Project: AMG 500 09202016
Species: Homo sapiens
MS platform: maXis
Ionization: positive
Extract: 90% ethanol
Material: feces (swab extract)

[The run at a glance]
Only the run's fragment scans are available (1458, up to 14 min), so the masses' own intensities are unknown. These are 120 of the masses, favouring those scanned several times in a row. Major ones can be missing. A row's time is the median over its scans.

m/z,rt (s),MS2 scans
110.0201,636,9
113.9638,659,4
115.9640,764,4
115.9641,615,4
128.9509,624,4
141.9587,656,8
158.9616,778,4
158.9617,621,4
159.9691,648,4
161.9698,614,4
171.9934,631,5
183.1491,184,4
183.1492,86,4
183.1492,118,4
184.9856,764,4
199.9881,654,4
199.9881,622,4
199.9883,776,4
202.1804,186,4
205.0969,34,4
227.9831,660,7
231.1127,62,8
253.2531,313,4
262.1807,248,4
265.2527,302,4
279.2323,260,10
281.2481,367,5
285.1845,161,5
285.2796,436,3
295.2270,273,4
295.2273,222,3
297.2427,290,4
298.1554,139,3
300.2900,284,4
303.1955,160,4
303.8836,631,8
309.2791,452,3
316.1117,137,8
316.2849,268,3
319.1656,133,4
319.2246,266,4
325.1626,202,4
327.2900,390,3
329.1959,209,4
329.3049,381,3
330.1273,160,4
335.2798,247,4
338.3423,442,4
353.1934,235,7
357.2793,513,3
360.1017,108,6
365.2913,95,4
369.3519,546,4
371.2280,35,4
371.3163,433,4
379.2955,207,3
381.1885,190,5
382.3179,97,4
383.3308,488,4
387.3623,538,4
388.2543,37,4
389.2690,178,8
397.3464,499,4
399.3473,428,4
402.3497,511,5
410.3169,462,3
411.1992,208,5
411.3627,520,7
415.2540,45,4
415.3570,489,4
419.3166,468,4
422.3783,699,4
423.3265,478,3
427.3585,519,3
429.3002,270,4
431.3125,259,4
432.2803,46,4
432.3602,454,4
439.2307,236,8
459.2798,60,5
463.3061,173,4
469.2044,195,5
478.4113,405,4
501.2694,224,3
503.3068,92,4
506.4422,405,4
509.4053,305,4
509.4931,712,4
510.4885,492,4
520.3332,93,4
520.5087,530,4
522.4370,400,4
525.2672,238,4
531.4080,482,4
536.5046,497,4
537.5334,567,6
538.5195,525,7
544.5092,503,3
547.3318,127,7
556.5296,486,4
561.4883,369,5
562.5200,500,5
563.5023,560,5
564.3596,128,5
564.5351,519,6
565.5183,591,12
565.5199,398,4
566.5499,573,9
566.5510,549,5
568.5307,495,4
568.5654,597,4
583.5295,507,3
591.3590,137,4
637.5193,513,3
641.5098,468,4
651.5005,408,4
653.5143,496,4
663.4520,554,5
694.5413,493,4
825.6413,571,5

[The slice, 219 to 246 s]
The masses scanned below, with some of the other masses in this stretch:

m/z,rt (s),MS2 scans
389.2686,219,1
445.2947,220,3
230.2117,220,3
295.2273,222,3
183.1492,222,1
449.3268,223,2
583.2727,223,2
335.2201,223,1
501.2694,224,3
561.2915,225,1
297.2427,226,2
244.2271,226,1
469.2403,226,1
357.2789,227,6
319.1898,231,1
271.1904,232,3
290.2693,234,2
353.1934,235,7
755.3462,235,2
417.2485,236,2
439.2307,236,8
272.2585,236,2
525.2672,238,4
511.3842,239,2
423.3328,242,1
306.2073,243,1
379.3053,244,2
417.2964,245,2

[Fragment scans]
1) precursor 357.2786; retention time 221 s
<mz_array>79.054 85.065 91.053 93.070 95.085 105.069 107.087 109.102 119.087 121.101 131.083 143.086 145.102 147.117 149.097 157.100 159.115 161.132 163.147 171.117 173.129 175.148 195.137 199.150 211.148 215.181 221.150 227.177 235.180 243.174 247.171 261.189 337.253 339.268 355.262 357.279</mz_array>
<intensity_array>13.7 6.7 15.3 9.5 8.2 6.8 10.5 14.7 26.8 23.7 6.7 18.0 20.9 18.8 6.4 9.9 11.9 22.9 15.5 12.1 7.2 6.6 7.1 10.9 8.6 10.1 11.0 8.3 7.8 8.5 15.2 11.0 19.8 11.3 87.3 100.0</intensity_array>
The ion is C24H37O2+.

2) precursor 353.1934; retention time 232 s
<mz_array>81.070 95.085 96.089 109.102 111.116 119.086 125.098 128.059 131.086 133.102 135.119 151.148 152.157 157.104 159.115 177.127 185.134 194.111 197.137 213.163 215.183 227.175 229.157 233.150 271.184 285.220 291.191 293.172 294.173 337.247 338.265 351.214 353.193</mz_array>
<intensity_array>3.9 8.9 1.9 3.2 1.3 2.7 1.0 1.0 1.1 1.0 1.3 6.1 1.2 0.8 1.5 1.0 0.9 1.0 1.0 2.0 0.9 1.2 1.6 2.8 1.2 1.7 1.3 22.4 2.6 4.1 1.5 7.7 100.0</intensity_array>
C17H30NaO6+; most likely C17H30O6 as [M+Na]+. No structure assigned.
Structure candidates for C17H30O6 [M+Na]+, most likely first: 0.11 (3,7-diacetyloxy-2,8-dimethylnonan-5-yl) acetate, CC(=O)OC(CC(OC(C)=O)C(C)C)CC(OC(C)=O)C(C)C; 0.11 2,2-bis(acetyloxymethyl)nonyl acetate, CCCCCCCC(COC(C)=O)(COC(C)=O)COC(C)=O; 0.78 none of these
Peaks: m/z 353.193 C17H30NaO6+ (precursor); m/z 293.172 C15H26NaO4+ (loss of C2H4O2); m/z 229.157 C14H22NaO+; m/z 213.163 C16H21+; m/z 177.127 C12H17O+; m/z 151.148 C11H19+; m/z 133.102 C10H13+; m/z 131.086 C10H11+; m/z 119.086 C9H11+; m/z 111.116 C8H15+; m/z 109.102 C8H13+; m/z 95.085 C7H11+; m/z 81.070 C6H9+

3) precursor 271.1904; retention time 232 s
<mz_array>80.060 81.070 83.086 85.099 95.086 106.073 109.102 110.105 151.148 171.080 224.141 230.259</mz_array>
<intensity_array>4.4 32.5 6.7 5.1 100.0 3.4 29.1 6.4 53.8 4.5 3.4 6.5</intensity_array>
C15H27O4+; most likely C15H26O4 as [M+H]+. No structure assigned.
Peaks: m/z 151.148 C11H19+; m/z 109.102 C8H13+; m/z 95.086 C7H11+; m/z 83.086 C6H11+; m/z 81.070 C6H9+

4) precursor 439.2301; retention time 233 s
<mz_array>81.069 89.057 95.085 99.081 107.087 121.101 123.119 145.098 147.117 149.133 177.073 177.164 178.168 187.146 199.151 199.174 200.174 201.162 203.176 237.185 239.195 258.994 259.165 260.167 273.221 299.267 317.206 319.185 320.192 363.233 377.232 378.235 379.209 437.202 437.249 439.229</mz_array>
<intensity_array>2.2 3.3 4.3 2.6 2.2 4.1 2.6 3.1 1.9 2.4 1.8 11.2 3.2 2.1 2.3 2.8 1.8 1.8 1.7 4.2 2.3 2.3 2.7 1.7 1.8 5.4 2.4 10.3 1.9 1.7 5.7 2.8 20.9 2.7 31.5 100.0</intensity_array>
Tentative composition C21H36NaO8+. This scan alone may not settle the call.

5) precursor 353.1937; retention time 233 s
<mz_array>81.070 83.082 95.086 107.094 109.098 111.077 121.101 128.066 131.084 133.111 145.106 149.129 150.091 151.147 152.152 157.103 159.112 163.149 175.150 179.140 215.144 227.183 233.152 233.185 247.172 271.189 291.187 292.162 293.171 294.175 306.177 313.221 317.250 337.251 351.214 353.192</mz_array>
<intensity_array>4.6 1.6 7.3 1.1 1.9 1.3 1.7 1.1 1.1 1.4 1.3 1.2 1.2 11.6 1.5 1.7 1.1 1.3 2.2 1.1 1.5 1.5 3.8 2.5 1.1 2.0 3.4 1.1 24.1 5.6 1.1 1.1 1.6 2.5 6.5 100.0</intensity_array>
Tentative composition C17H30NaO6+. This scan alone may not settle the call.

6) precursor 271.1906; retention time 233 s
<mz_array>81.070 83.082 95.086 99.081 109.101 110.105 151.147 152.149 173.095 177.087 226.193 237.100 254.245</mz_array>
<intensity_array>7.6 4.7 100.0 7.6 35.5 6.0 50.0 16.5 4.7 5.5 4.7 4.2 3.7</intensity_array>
C15H27O4+; most likely C15H26O4 as [M+H]+. No structure assigned. This scan alone may not settle the call.
Peaks: m/z 173.095 C12H13O+; m/z 109.101 C8H13+; m/z 99.081 C6H11O+; m/z 95.086 C7H11+; m/z 81.070 C6H9+

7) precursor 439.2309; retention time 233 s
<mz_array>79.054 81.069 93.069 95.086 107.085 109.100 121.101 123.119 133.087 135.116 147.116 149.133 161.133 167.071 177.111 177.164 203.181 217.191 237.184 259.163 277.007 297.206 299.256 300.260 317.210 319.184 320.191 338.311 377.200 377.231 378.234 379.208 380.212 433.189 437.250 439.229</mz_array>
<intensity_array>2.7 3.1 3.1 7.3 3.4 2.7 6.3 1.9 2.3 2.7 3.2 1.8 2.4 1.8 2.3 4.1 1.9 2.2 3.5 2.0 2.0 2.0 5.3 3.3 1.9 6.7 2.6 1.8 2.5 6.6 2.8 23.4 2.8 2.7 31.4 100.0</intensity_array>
Tentative composition C21H36NaO8+. This scan alone may not settle the call.
Peaks: m/z 439.229 C21H36NaO8+ (precursor); m/z 379.208 C19H32NaO6+ (loss of C2H4O2); m/z 377.231 C20H34NaO5+ (loss of CH2O3); m/z 317.210 C18H30NaO3+; m/z 297.206 C17H29O4+; m/z 237.184 C15H25O2+; m/z 177.164 C13H21+; m/z 167.071 C9H11O3+; m/z 161.133 C12H17+; m/z 149.133 C11H17+; m/z 135.116 C10H15+; m/z 121.101 C9H13+; m/z 109.100 C8H13+; m/z 107.085 C8H11+; m/z 95.086 C7H11+; m/z 79.054 C6H7+

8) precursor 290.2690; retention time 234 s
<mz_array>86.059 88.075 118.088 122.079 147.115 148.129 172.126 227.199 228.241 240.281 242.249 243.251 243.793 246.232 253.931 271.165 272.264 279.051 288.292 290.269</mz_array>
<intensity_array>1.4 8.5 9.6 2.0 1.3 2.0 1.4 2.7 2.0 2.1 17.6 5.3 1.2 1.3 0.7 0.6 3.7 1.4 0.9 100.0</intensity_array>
The ion is C16H36NO3+. This scan alone may not settle the call.

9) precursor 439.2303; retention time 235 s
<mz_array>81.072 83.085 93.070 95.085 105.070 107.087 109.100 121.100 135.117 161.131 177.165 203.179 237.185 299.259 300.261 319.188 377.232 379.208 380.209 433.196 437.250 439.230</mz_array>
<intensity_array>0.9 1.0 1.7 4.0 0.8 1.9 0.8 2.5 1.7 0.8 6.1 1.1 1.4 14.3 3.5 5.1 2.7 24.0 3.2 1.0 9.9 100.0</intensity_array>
C21H36NaO8+; most likely C21H36O8 as [M+Na]+. No structure assigned.
Peaks: m/z 439.230 C21H36NaO8+ (precursor); m/z 379.208 C19H32NaO6+ (loss of C2H4O2); m/z 319.188 C17H28NaO4+; m/z 299.259 C18H35O3+; m/z 237.185 C15H25O2+; m/z 203.179 C15H23+; m/z 135.117 C10H15+; m/z 95.085 C7H11+; m/z 93.070 C7H9+; m/z 83.085 C6H11+

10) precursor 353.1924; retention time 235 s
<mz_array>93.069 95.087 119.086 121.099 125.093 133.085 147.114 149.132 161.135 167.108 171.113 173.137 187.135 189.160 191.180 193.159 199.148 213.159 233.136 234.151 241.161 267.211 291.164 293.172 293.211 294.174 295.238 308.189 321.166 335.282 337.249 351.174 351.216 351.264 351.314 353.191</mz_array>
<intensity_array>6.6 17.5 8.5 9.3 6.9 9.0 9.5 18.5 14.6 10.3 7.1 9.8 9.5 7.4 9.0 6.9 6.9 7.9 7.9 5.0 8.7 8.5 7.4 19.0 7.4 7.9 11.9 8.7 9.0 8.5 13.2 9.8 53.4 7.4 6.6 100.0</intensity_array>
Neutral losses: CH4O to 321.166, C2H4O2 to 293.172. Small ions: 171.113 C8H15N2O2+, 119.086 C9H11+.

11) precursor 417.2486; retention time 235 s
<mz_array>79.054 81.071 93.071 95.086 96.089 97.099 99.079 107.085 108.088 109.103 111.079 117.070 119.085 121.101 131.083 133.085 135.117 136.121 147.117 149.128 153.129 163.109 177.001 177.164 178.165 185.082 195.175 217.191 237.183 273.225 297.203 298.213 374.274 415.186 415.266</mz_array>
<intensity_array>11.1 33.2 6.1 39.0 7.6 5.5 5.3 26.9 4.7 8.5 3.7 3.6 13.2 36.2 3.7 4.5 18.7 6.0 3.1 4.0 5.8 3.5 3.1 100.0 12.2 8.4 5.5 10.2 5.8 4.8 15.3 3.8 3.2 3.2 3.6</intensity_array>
Comes out with scan 9, and the two masses fit one molecule, C21H36O8, as [M+Na]+ there and [M+H]+ here. So this ion is probably C21H37O8+.
Peaks: m/z 185.082 C9H13O4+; m/z 177.164 C13H21+; m/z 135.117 C10H15+; m/z 121.101 C9H13+; m/z 95.086 C7H11+; m/z 81.071 C6H9+; m/z 79.054 C6H7+

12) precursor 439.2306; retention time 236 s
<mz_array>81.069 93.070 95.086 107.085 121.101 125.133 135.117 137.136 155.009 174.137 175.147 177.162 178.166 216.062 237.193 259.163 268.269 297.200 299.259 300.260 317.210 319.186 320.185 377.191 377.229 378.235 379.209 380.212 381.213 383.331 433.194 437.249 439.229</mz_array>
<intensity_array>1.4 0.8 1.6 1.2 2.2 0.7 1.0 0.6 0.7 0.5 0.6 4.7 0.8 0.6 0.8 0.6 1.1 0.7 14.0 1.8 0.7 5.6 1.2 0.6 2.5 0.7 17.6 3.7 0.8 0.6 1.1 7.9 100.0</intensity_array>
C21H36NaO8+; most likely C21H36O8 as [M+Na]+. No structure assigned.
Peaks: m/z 439.229 C21H36NaO8+ (precursor); m/z 379.209 C19H32NaO6+ (loss of C2H4O2); m/z 377.229 C20H34NaO5+ (loss of CH2O3); m/z 299.259 C18H35O3+; m/z 135.117 C10H15+; m/z 125.133 C9H17+; m/z 121.101 C9H13+; m/z 107.085 C8H11+; m/z 95.086 C7H11+; m/z 93.070 C7H9+

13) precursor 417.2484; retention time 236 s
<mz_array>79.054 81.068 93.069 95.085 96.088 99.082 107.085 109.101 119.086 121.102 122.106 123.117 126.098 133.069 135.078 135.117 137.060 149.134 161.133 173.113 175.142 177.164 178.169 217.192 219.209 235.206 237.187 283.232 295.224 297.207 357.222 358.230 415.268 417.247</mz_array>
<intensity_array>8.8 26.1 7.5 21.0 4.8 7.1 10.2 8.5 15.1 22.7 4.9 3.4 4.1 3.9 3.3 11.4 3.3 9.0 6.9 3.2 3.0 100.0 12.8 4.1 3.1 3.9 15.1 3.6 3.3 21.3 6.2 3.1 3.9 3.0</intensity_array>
Elutes with scan 9, and the two masses fit one molecule, C21H36O8, as [M+Na]+ there and [M+H]+ here. The ion is then C21H37O8+.
Peaks: m/z 417.247 C21H37O8+ (precursor); m/z 297.207 C17H29O4+; m/z 177.164 C13H21+; m/z 161.133 C12H17+; m/z 135.117 C10H15+; m/z 121.102 C9H13+; m/z 119.086 C9H11+; m/z 109.101 C8H13+; m/z 107.085 C8H11+; m/z 95.085 C7H11+; m/z 79.054 C6H7+

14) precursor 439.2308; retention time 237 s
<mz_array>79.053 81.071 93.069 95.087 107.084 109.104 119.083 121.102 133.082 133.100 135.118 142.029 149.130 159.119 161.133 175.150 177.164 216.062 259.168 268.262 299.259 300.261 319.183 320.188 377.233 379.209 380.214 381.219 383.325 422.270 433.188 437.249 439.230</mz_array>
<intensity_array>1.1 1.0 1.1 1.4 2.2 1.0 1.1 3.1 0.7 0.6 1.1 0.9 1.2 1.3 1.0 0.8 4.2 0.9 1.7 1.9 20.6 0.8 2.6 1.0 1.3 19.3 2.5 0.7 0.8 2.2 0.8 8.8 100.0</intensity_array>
C21H36NaO8+; most likely C21H36O8 as [M+Na]+. No structure assigned.
Peaks: m/z 439.230 C21H36NaO8+ (precursor); m/z 379.209 C19H32NaO6+ (loss of C2H4O2); m/z 299.259 C18H35O3+; m/z 259.168 C15H24NaO2+; m/z 177.164 C13H21+; m/z 161.133 C12H17+; m/z 135.118 C10H15+; m/z 121.102 C9H13+; m/z 93.069 C7H9+; m/z 81.071 C6H9+

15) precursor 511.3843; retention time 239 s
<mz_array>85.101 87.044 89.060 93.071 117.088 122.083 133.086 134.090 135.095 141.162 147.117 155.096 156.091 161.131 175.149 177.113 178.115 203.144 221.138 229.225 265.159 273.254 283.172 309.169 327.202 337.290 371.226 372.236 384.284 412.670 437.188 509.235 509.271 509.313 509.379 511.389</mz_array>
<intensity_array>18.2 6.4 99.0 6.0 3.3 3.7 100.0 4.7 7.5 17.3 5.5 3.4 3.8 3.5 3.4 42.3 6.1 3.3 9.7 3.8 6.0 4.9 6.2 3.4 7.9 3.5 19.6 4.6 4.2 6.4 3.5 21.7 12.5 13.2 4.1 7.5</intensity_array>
C26H55O9+; most likely C26H54O9 as [M+H]+. No structure assigned. Likely class: Organooxygen compounds.
Peaks: m/z 511.389 C26H55O9+ (precursor); m/z 327.202 C14H31O8+; m/z 221.138 C10H21O5+; m/z 177.113 C8H17O4+; m/z 147.117 C11H15+; m/z 133.086 C6H13O3+; m/z 89.060 C4H9O2+; m/z 87.044 C4H7O2+; m/z 85.101 C6H13+

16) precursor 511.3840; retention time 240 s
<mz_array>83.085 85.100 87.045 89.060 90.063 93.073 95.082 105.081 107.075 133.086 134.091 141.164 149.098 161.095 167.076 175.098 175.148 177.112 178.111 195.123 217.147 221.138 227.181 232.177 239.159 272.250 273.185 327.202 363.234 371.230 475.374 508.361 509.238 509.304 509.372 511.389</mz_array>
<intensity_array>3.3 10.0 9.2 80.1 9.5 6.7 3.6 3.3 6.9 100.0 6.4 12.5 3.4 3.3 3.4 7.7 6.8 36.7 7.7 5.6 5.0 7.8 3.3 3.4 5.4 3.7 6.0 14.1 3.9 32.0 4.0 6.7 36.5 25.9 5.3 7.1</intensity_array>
C26H55O9+; most likely C26H54O9 as [M+H]+. No structure assigned. Likely class: Organooxygen compounds.
Peaks: m/z 511.389 C26H55O9+ (precursor); m/z 327.202 C14H31O8+; m/z 273.185 C18H25O2+; m/z 221.138 C10H21O5+; m/z 195.123 C8H19O5+; m/z 177.112 C8H17O4+; m/z 175.148 C13H19+; m/z 141.164 C10H21+; m/z 133.086 C6H13O3+; m/z 89.060 C4H9O2+; m/z 87.045 C4H7O2+

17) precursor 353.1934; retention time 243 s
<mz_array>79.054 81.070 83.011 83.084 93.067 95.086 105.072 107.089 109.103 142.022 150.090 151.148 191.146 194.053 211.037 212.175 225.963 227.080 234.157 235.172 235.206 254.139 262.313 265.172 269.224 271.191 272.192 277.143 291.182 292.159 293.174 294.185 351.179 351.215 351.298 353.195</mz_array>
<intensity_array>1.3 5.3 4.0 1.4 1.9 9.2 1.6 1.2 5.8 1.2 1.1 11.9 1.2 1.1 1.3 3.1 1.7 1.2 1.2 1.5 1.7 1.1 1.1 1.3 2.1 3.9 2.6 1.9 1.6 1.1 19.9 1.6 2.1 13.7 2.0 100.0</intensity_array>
The ion is C17H30NaO6+.
Peaks: m/z 353.195 C17H30NaO6+ (precursor); m/z 293.174 C17H25O4+; m/z 271.191 C15H27O4+ (loss of C2H3NaO2); m/z 235.206 C16H27O+; m/z 151.148 C11H19+; m/z 95.086 C7H11+; m/z 83.011 C2H4NaO2+; m/z 81.070 C6H9+; m/z 79.054 C6H7+

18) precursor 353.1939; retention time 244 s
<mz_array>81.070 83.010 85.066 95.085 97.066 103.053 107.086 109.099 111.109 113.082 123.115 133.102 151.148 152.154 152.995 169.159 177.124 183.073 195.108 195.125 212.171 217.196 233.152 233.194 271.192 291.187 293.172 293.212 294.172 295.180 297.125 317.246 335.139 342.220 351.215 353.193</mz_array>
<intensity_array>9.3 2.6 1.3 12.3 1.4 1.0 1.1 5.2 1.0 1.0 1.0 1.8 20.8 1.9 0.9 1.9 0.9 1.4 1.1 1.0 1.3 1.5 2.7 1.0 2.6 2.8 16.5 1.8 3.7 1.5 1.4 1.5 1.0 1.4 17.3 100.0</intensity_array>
C17H30NaO6+; most likely C17H30O6 as [M+Na]+. No structure assigned.
Structure candidates for C17H30O6 [M+Na]+, most likely first: 0.11 (3,7-diacetyloxy-2,8-dimethylnonan-5-yl) acetate, CC(=O)OC(CC(OC(C)=O)C(C)C)CC(OC(C)=O)C(C)C; 0.11 2,2-bis(acetyloxymethyl)nonyl acetate, CCCCCCCC(COC(C)=O)(COC(C)=O)COC(C)=O; 0.78 none of these
Peaks: m/z 353.193 C17H30NaO6+ (precursor); m/z 293.172 C15H26NaO4+ (loss of C2H4O2); m/z 217.196 C16H25+; m/z 177.124 C10H18NaO+; m/z 169.159 C11H21O+; m/z 151.148 C11H19+; m/z 133.102 C10H13+; m/z 107.086 C8H11+; m/z 95.085 C7H11+; m/z 83.010 C2H4NaO2+; m/z 81.070 C6H9+

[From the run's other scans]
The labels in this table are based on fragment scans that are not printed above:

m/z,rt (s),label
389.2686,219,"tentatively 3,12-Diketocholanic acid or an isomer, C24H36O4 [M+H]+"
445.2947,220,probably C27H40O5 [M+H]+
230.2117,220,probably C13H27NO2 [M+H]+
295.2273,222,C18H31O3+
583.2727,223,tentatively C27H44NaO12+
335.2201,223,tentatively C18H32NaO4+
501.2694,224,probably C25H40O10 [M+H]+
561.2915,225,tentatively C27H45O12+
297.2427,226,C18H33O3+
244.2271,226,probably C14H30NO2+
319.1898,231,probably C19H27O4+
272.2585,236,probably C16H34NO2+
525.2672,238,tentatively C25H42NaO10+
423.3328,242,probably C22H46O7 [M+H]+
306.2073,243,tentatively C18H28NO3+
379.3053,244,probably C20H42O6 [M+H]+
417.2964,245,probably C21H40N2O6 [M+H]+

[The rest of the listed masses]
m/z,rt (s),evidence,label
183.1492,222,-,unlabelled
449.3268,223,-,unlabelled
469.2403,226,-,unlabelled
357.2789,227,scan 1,probably C24H37O2+
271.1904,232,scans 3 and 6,probably C15H26O4 [M+H]+
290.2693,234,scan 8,probably C16H36NO3+
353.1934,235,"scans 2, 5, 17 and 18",probably C17H30O6 [M+Na]+
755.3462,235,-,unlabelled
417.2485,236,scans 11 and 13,probably C21H36O8 [M+H]+
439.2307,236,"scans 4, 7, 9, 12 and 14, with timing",probably [M+Na]+ of the molecule that gives 417.2485 (C21H36O8)
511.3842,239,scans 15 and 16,probably C26H54O9 [M+H]+

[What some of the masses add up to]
- At 236 s, 2 masses probably come from one molecule, C21H36O8: 417.2485 [M+H]+ and 439.2307 [M+Na]+.